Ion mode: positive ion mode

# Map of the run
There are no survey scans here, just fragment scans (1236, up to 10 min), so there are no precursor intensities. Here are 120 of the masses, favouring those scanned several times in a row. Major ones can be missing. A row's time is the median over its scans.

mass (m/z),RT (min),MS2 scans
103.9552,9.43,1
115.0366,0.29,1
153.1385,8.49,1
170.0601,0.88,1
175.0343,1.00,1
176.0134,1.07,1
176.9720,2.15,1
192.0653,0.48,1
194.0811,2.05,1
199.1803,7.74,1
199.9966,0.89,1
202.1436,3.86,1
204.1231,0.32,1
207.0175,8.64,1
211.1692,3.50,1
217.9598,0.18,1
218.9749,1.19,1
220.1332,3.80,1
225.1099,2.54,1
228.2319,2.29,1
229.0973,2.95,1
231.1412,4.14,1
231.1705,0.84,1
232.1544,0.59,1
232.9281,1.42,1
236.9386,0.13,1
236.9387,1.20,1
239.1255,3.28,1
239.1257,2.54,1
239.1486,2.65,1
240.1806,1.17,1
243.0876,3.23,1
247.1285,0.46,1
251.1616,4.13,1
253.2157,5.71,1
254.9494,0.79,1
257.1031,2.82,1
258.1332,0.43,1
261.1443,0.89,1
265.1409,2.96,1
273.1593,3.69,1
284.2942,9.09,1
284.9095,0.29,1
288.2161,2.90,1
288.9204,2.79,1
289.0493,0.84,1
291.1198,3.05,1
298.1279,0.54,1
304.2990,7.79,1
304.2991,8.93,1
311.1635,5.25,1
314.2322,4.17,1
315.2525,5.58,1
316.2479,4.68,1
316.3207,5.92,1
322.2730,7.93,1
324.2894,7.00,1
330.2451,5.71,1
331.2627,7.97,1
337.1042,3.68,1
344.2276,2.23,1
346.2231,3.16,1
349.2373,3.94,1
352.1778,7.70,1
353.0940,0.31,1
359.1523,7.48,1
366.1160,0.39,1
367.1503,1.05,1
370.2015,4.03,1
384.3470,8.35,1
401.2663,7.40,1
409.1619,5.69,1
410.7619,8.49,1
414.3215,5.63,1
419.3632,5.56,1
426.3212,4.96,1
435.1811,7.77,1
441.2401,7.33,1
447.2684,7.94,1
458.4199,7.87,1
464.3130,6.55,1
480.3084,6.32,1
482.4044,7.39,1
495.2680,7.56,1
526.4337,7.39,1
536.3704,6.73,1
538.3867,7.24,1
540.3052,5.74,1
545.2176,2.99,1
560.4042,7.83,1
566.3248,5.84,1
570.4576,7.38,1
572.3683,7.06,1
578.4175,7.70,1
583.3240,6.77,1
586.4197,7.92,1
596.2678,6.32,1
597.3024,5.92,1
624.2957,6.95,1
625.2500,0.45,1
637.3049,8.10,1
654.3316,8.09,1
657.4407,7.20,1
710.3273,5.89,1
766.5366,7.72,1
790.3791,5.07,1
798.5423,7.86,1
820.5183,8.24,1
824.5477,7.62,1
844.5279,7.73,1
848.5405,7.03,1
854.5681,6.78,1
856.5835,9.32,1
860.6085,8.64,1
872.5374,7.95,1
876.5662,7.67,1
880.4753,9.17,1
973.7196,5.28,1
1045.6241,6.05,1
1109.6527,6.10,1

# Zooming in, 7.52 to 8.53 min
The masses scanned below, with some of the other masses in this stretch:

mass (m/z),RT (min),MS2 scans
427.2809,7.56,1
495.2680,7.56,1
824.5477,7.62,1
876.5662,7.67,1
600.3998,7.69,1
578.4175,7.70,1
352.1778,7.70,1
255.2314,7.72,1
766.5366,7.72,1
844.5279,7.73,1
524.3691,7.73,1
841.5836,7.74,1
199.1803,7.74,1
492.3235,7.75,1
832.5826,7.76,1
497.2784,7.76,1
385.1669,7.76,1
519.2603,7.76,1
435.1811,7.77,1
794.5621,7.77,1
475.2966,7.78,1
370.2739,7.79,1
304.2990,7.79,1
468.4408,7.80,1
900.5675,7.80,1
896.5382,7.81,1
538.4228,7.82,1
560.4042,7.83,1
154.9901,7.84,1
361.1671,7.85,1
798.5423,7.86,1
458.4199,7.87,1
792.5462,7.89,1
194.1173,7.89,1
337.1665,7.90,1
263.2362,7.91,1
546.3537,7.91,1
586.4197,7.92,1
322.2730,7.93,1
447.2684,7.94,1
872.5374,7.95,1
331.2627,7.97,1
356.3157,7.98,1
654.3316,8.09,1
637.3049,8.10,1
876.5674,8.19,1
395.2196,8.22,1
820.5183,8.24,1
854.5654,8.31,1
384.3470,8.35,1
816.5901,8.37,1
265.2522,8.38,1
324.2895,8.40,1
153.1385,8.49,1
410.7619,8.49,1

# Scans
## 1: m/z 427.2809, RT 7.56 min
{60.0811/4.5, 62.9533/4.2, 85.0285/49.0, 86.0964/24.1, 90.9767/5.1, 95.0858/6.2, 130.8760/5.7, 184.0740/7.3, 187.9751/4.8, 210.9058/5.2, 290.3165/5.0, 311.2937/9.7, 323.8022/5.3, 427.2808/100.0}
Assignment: Fragments with one fitting formula: 95.0858 C7H11+, 86.0964 C5H12N+, 85.0285 C4H5O2+, 60.0811 C3H10N+. Often a marker: 85.0285 (the acylcarnitine marker); isomers are possible.

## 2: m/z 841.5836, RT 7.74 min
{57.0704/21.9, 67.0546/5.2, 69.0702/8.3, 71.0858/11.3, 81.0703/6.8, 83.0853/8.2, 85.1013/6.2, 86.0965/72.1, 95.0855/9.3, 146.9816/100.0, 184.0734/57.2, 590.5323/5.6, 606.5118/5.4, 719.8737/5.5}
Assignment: Fragments with one fitting formula: 95.0855 C7H11+, 86.0965 C5H12N+, 85.1013 C6H13+, 83.0853 C6H11+, 81.0703 C6H9+, 71.0858 C5H11+, 69.0702 C5H9+, 67.0546 C5H7+, 57.0704 C4H9+.

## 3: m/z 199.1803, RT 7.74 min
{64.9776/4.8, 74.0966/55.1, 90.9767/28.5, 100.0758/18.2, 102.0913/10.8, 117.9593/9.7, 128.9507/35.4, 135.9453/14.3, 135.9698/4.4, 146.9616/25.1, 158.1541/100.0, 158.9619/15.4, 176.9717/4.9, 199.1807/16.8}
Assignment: Ion formula probably C11H23N2O+. (p = 0.64).
Peaks:
- m/z 74.0966 C4H12N+
- m/z 100.0758 C5H10NO+ loss of C6H13N
- m/z 102.0913 C5H12NO+ loss of C6H11N
- m/z 158.1541 C9H20NO+ loss of C2H3N
- m/z 199.1807 C11H23N2O+ (precursor)

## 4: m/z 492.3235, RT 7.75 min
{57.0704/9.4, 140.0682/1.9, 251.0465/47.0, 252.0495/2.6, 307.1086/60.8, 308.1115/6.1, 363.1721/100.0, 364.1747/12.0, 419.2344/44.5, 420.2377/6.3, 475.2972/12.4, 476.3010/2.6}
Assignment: [M+NH4]+ of C28H43O4P; best candidate, uncertain: bis(2,4-ditert-butylphenyl) hydrogen phosphate, CC(C)(C)c1ccc(OP(=O)(O)Oc2ccc(C(C)(C)C)cc2C(C)(C)C)c(C(C)(C)C)c1. (p = 0.64). Likely class: Organic phosphoric acids and derivatives.
Peaks:
- m/z 57.0704 C4H9+
- m/z 251.0465 C12H12O4P+
- m/z 307.1086 C16H20O4P+
- m/z 363.1721 C20H28O4P+
- m/z 419.2344 C24H36O4P+ loss of C4H11N
- m/z 475.2972 C28H44O4P+ loss of NH3
Structure candidates for C28H43O4P [M+NH4]+, most likely first:
- bis(2,4-ditert-butylphenyl) hydrogen phosphate, CC(C)(C)c1ccc(OP(=O)(O)Oc2ccc(C(C)(C)C)cc2C(C)(C)C)c(C(C)(C)C)c1 0.64
- bis(2,6-ditert-butylphenyl) hydrogen phosphate, CC(C)(C)c1cccc(C(C)(C)C)c1OP(=O)(O)Oc1c(C(C)(C)C)cccc1C(C)(C)C 0.04
- bis(3,5-ditert-butylphenyl) hydrogen phosphate, CC(C)(C)c1cc(OP(=O)(O)Oc2cc(C(C)(C)C)cc(C(C)(C)C)c2)cc(C(C)(C)C)c1 0.03
- none of these 0.29

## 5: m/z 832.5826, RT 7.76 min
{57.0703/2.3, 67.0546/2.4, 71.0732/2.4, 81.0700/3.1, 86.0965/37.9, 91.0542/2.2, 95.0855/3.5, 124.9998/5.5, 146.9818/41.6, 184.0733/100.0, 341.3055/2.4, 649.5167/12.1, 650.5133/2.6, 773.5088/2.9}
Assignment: Ion formula probably C46H84NNaO8P+. (p = 0.81). Likely class: Glycerophospholipids.
Peaks:
- m/z 86.0965 C5H12N+
- m/z 146.9818 C2H5NaO4P+

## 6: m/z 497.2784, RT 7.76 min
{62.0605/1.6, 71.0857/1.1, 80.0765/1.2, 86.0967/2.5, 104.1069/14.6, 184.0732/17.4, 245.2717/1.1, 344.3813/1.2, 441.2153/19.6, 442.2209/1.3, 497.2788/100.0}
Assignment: Comes out with scan 4, and the two masses fit one molecule, C28H43O4P, as [M+NH4]+ there and [M+Na]+ here. Without that clue: Losses from the precursor: C4H8 to 441.2153. Fragments with one fitting formula: 104.1069 C5H14NO+, 86.0967 C5H12N+, 71.0857 C5H11+, 62.0605 C2H8NO+. Often a marker: 104.1069 (choline); isomers are possible.

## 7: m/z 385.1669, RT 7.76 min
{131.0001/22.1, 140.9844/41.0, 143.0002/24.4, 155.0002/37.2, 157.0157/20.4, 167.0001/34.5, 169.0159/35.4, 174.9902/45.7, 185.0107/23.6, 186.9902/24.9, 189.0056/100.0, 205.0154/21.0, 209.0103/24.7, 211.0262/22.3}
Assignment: Probably not a sample metabolite as such: nickel adduct ion, NiC14H35N2O4S+. (p = 0.56)

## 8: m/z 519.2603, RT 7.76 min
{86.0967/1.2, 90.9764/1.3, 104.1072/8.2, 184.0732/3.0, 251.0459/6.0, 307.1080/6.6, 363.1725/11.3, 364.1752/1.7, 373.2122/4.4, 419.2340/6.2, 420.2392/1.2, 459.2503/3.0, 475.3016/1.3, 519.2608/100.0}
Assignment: Appears at about the same time as scan 4, and the two masses fit one molecule, C28H43O4P, as [M+NH4]+ there and [M+2Na-H]+ here. Without that clue: Fragments with one fitting formula: 104.1072 C5H14NO+, 86.0967 C5H12N+. Often a marker: 104.1072 (choline); isomers are possible.

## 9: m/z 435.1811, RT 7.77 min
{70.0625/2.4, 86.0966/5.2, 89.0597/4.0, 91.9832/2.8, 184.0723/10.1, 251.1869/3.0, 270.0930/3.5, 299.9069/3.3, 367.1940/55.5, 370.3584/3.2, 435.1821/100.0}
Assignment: Ion formula probably C24H24FN4O3+. A better scan would help confirm this. (p = 0.66).
Peaks:
- m/z 86.0966 C5H12N+
- m/z 270.0930 C16H13FNO2+
- m/z 435.1821 C24H24FN4O3+ (precursor)

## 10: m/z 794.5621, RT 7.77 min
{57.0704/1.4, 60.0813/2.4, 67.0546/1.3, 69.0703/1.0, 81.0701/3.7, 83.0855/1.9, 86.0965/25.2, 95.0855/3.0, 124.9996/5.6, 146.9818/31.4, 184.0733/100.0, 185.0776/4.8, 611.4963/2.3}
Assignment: Ion formula probably C45H79NO8P+. What was isolated is the M+2 isotope of that ion. (p = 0.50)

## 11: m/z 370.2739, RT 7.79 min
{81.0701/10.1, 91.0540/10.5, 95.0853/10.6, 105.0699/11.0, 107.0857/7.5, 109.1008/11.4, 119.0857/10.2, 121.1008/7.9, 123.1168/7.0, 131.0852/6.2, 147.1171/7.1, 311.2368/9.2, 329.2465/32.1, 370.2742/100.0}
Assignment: Ion formula probably C24H36NO2+. Another ion of the same compound would help confirm this. (p = 0.77).
Peaks:
- m/z 81.0701 C6H9+
- m/z 91.0540 C7H7+
- m/z 95.0853 C7H11+
- m/z 105.0699 C8H9+
- m/z 107.0857 C8H11+
- m/z 109.1008 C8H13+
- m/z 119.0857 C9H11+
- m/z 121.1008 C9H13+
- m/z 123.1168 C9H15+
- m/z 131.0852 C10H11+
- m/z 147.1171 C11H15+
- m/z 311.2368 C22H31O+ loss of C2H5NO
- m/z 329.2465 C22H33O2+ loss of C2H3N
- m/z 370.2742 C24H36NO2+ (precursor)

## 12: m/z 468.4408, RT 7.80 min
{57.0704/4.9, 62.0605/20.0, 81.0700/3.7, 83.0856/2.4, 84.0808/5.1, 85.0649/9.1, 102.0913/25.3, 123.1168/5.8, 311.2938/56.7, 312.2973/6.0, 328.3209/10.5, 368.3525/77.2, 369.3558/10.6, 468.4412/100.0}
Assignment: [M+H]+ of C29H57NO3; probably CCCCCCCCCCCCCCCCCC(=O)OCCN1C(C)(C)CC(O)CC1(C)C or a near isomer. (p = 0.71). Likely class: Fatty Acyls.
Peaks:
- m/z 57.0704 C4H9+
- m/z 62.0605 C2H8NO+
- m/z 81.0700 C6H9+
- m/z 84.0808 C5H10N+
- m/z 85.0649 C5H9O+
- m/z 102.0913 C5H12NO+
- m/z 123.1168 C9H15+
- m/z 311.2938 C20H39O2+
- m/z 328.3209 C20H42NO2+
- m/z 368.3525 C23H46NO2+
- m/z 468.4412 C29H58NO3+ (precursor)

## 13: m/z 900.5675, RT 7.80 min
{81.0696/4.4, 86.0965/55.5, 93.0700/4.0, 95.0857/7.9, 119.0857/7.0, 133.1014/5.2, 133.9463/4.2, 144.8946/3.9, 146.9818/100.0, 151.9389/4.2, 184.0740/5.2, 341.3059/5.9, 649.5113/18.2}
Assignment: Ion formula probably C49H84NNaO10P+. Another ion of the same compound would help confirm this. (p = 0.67).
Peaks:
- m/z 81.0696 C6H9+
- m/z 86.0965 C5H12N+
- m/z 95.0857 C7H11+
- m/z 119.0857 C9H11+
- m/z 133.1014 C10H13+
- m/z 146.9818 C2H5NaO4P+
- m/z 341.3059 C21H41O3+

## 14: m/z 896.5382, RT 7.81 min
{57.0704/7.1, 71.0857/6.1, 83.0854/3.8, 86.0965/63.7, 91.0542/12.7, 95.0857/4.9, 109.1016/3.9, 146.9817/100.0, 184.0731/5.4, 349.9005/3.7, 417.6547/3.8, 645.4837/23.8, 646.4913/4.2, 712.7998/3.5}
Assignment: Fragments with one fitting formula: 91.0542 C7H7+, 86.0965 C5H12N+, 71.0857 C5H11+, 57.0704 C4H9+.

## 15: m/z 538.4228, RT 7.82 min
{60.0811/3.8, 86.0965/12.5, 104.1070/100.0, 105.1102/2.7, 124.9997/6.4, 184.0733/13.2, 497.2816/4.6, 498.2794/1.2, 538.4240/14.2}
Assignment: Likely formula C28H60NO6P ([M+H]+, ion C28H61NO6P+). (p = 0.88).
Peaks:
- m/z 86.0965 C5H12N+
- m/z 104.1070 C5H14NO+
- m/z 124.9997 C2H6O4P+
- m/z 184.0733 C5H15NO4P+
- m/z 538.4240 C28H61NO6P+ (precursor)

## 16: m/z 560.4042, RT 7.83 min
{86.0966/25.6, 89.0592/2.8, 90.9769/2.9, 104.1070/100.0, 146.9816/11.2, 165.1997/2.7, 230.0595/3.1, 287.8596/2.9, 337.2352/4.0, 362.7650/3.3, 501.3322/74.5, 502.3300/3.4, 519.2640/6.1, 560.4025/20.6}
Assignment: Comes out with scan 15, and together they fit one molecule, C28H60NO6P, as [M+H]+ there and [M+Na]+ here. Probably LPC O-20:0, C28H60NO6P, as [M+Na]+. (p = 0.77).
Peaks:
- m/z 86.0966 C5H12N+
- m/z 104.1070 C5H14NO+
- m/z 146.9816 C2H5NaO4P+
- m/z 501.3322 C25H51NaO6P+ loss of C3H9N
- m/z 560.4025 C28H60NNaO6P+ (precursor)

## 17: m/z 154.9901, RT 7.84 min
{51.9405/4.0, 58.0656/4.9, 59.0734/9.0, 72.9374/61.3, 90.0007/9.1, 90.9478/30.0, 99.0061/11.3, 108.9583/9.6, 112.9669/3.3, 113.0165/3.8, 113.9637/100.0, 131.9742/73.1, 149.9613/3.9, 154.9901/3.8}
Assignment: Reads as inorganic or metal-containing ion. (p = 0.80)

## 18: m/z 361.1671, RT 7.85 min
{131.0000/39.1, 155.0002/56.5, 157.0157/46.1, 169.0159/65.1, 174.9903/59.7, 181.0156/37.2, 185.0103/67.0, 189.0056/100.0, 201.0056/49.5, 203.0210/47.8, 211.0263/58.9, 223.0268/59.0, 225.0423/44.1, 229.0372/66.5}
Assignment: Reads as metal adduct ion. (p = 0.87)

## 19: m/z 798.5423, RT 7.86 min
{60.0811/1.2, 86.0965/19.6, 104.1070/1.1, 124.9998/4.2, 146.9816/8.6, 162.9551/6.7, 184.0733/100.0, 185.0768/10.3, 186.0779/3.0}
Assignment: Ion formula probably C45H78NNaO7P+. Another ion of the same compound would help confirm this. (p = 0.60).
Peaks:
- m/z 86.0965 C5H12N+
- m/z 146.9816 C2H5NaO4P+

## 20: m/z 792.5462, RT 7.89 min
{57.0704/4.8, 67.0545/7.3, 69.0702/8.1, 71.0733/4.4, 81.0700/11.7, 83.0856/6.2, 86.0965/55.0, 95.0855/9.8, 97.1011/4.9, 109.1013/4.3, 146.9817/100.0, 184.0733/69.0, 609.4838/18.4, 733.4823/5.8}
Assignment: Ion formula probably C43H80NNaO8P+. (p = 0.66). Likely class: Glycerophospholipids.
Peaks:
- m/z 57.0704 C4H9+
- m/z 67.0545 C5H7+
- m/z 69.0702 C5H9+
- m/z 81.0700 C6H9+
- m/z 83.0856 C6H11+
- m/z 86.0965 C5H12N+
- m/z 95.0855 C7H11+
- m/z 97.1011 C7H13+
- m/z 109.1013 C8H13+
- m/z 146.9817 C2H5NaO4P+

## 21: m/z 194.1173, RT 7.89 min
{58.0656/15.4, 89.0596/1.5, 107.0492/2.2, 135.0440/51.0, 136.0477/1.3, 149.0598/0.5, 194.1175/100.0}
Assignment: [M]+ of C11H16NO2; best candidate, uncertain: (4-carboxyphenyl)methyl-trimethylazanium, C[N+](C)(C)Cc1ccc(C(=O)O)cc1. (p = 0.58).
Peaks:
- m/z 58.0656 C3H8N+
- m/z 107.0492 C7H7O+ loss of C4H9NO
- m/z 135.0440 C8H7O2+ loss of C3H9N
- m/z 194.1175 C11H16NO2+ (precursor)
Structure candidates for C11H16NO2 [M]+, most likely first:
- (4-carboxyphenyl)methyl-trimethylazanium, C[N+](C)(C)Cc1ccc(C(=O)O)cc1 0.58
- (3-carboxyphenyl)methyl-trimethylazanium, C[N+](C)(C)Cc1cccc(C(=O)O)c1 0.06
- none of these 0.36

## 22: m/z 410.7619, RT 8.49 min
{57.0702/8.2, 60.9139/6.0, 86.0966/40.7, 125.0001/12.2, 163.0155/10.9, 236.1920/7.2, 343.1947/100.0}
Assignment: Fragments with one fitting formula: 86.0966 C5H12N+, 57.0702 C4H9+. Often a marker: 86.0966 (leucine or isoleucine immonium); isomers are possible.

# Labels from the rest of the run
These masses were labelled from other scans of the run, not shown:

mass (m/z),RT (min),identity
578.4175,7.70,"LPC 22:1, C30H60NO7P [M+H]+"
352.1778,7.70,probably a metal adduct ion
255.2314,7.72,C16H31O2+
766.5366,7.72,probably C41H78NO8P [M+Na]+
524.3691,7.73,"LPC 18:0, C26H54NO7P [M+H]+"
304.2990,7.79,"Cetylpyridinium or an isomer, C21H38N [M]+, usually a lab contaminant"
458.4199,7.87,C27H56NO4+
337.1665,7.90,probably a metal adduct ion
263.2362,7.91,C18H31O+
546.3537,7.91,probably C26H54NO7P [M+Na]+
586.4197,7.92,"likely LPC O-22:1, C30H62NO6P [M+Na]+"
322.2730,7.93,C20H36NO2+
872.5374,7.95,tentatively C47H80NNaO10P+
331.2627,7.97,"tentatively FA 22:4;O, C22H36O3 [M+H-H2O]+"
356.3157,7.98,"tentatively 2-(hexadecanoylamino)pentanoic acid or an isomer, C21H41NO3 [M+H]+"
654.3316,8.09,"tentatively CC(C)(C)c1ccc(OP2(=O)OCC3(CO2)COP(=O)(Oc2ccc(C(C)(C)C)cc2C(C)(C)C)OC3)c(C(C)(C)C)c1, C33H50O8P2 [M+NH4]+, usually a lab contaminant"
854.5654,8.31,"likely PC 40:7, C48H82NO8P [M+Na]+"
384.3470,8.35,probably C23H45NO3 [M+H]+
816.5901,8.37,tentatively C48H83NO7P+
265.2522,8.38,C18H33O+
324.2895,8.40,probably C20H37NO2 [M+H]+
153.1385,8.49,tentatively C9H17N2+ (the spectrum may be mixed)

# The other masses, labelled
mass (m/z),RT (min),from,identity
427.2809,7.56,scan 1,unlabelled
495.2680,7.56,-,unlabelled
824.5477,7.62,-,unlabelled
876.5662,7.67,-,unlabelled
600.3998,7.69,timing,probably [M+Na]+ of the molecule that gives 578.4175 (LPC 22:1)
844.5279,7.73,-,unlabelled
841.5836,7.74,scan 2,unlabelled
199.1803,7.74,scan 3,tentatively C11H23N2O+
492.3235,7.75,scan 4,"tentatively bis(2,4-ditert-butylphenyl) hydrogen phosphate, C28H43O4P [M+NH4]+, usually a lab contaminant"
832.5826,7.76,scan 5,tentatively C46H84NNaO8P+
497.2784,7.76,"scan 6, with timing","probably [M+Na]+ of the molecule that gives 492.3235 (C28H43O4P), usually a lab contaminant"
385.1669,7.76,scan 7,probably a nickel adduct ion
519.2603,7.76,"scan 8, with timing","probably [M+2Na-H]+ of the molecule that gives 492.3235 (C28H43O4P), usually a lab contaminant"
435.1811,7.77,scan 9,tentatively C24H24FN4O3+
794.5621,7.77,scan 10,perhaps an isotope peak of C45H79NO8P+
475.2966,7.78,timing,"probably [M+H]+ of the molecule that gives 492.3235 (C28H43O4P), usually a lab contaminant"
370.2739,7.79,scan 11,tentatively C24H36NO2+
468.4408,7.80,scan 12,"likely CCCCCCCCCCCCCCCCCC(=O)OCCN1C(C)(C)CC(O)CC1(C)C or an isomer, C29H57NO3 [M+H]+, usually a lab contaminant"
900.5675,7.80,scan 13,tentatively C49H84NNaO10P+
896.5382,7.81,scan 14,unlabelled
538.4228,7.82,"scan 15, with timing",probably [M+H]+ of the molecule that gives 560.4042 (likely LPC O-20:0)
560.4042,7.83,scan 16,"likely LPC O-20:0, C28H60NO6P [M+Na]+"
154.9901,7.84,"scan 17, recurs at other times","probably an inorganic or metal-containing ion (perhaps background, or a peak's tail)"
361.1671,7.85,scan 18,probably a metal adduct ion
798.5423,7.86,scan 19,tentatively C45H78NNaO7P+
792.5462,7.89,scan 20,tentatively C43H80NNaO8P+
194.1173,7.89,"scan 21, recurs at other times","tentatively (4-carboxyphenyl)methyl-trimethylazanium, C11H16NO2 [M]+, usually a lab contaminant (perhaps background, or a peak's tail)"
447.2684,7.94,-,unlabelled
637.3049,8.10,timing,"probably [M+H]+ of the molecule that gives 654.3316 (C33H50O8P2), usually a lab contaminant"
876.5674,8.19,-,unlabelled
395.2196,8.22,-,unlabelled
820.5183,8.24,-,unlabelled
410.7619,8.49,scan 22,unlabelled

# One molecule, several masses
- At 7.70 min, 2 masses probably come from one molecule, LPC 22:1 (C30H60NO7P): 578.4175 [M+H]+ and 600.3998 [M+Na]+.
- At 7.75 min, 4 masses probably come from one molecule, tentatively bis(2,4-ditert-butylphenyl) hydrogen phosphate (C28H43O4P), usually a lab contaminant: 492.3235 [M+NH4]+, 475.2966 [M+H]+, 497.2784 [M+Na]+ and 519.2603 [M+2Na-H]+.
- At 7.83 min, 2 masses probably come from one molecule, likely LPC O-20:0 (C28H60NO6P): 560.4042 [M+Na]+ and 538.4228 [M+H]+.
- At 8.09 min, 2 masses probably come from one molecule, tentatively CC(C)(C)c1ccc(OP2(=O)OCC3(CO2)COP(=O)(Oc2ccc(C(C)(C)C)cc2C(C)(C)C)OC3)c(C(C)(C)C)c1 (C33H50O8P2), usually a lab contaminant: 654.3316 [M+NH4]+ and 637.3049 [M+H]+.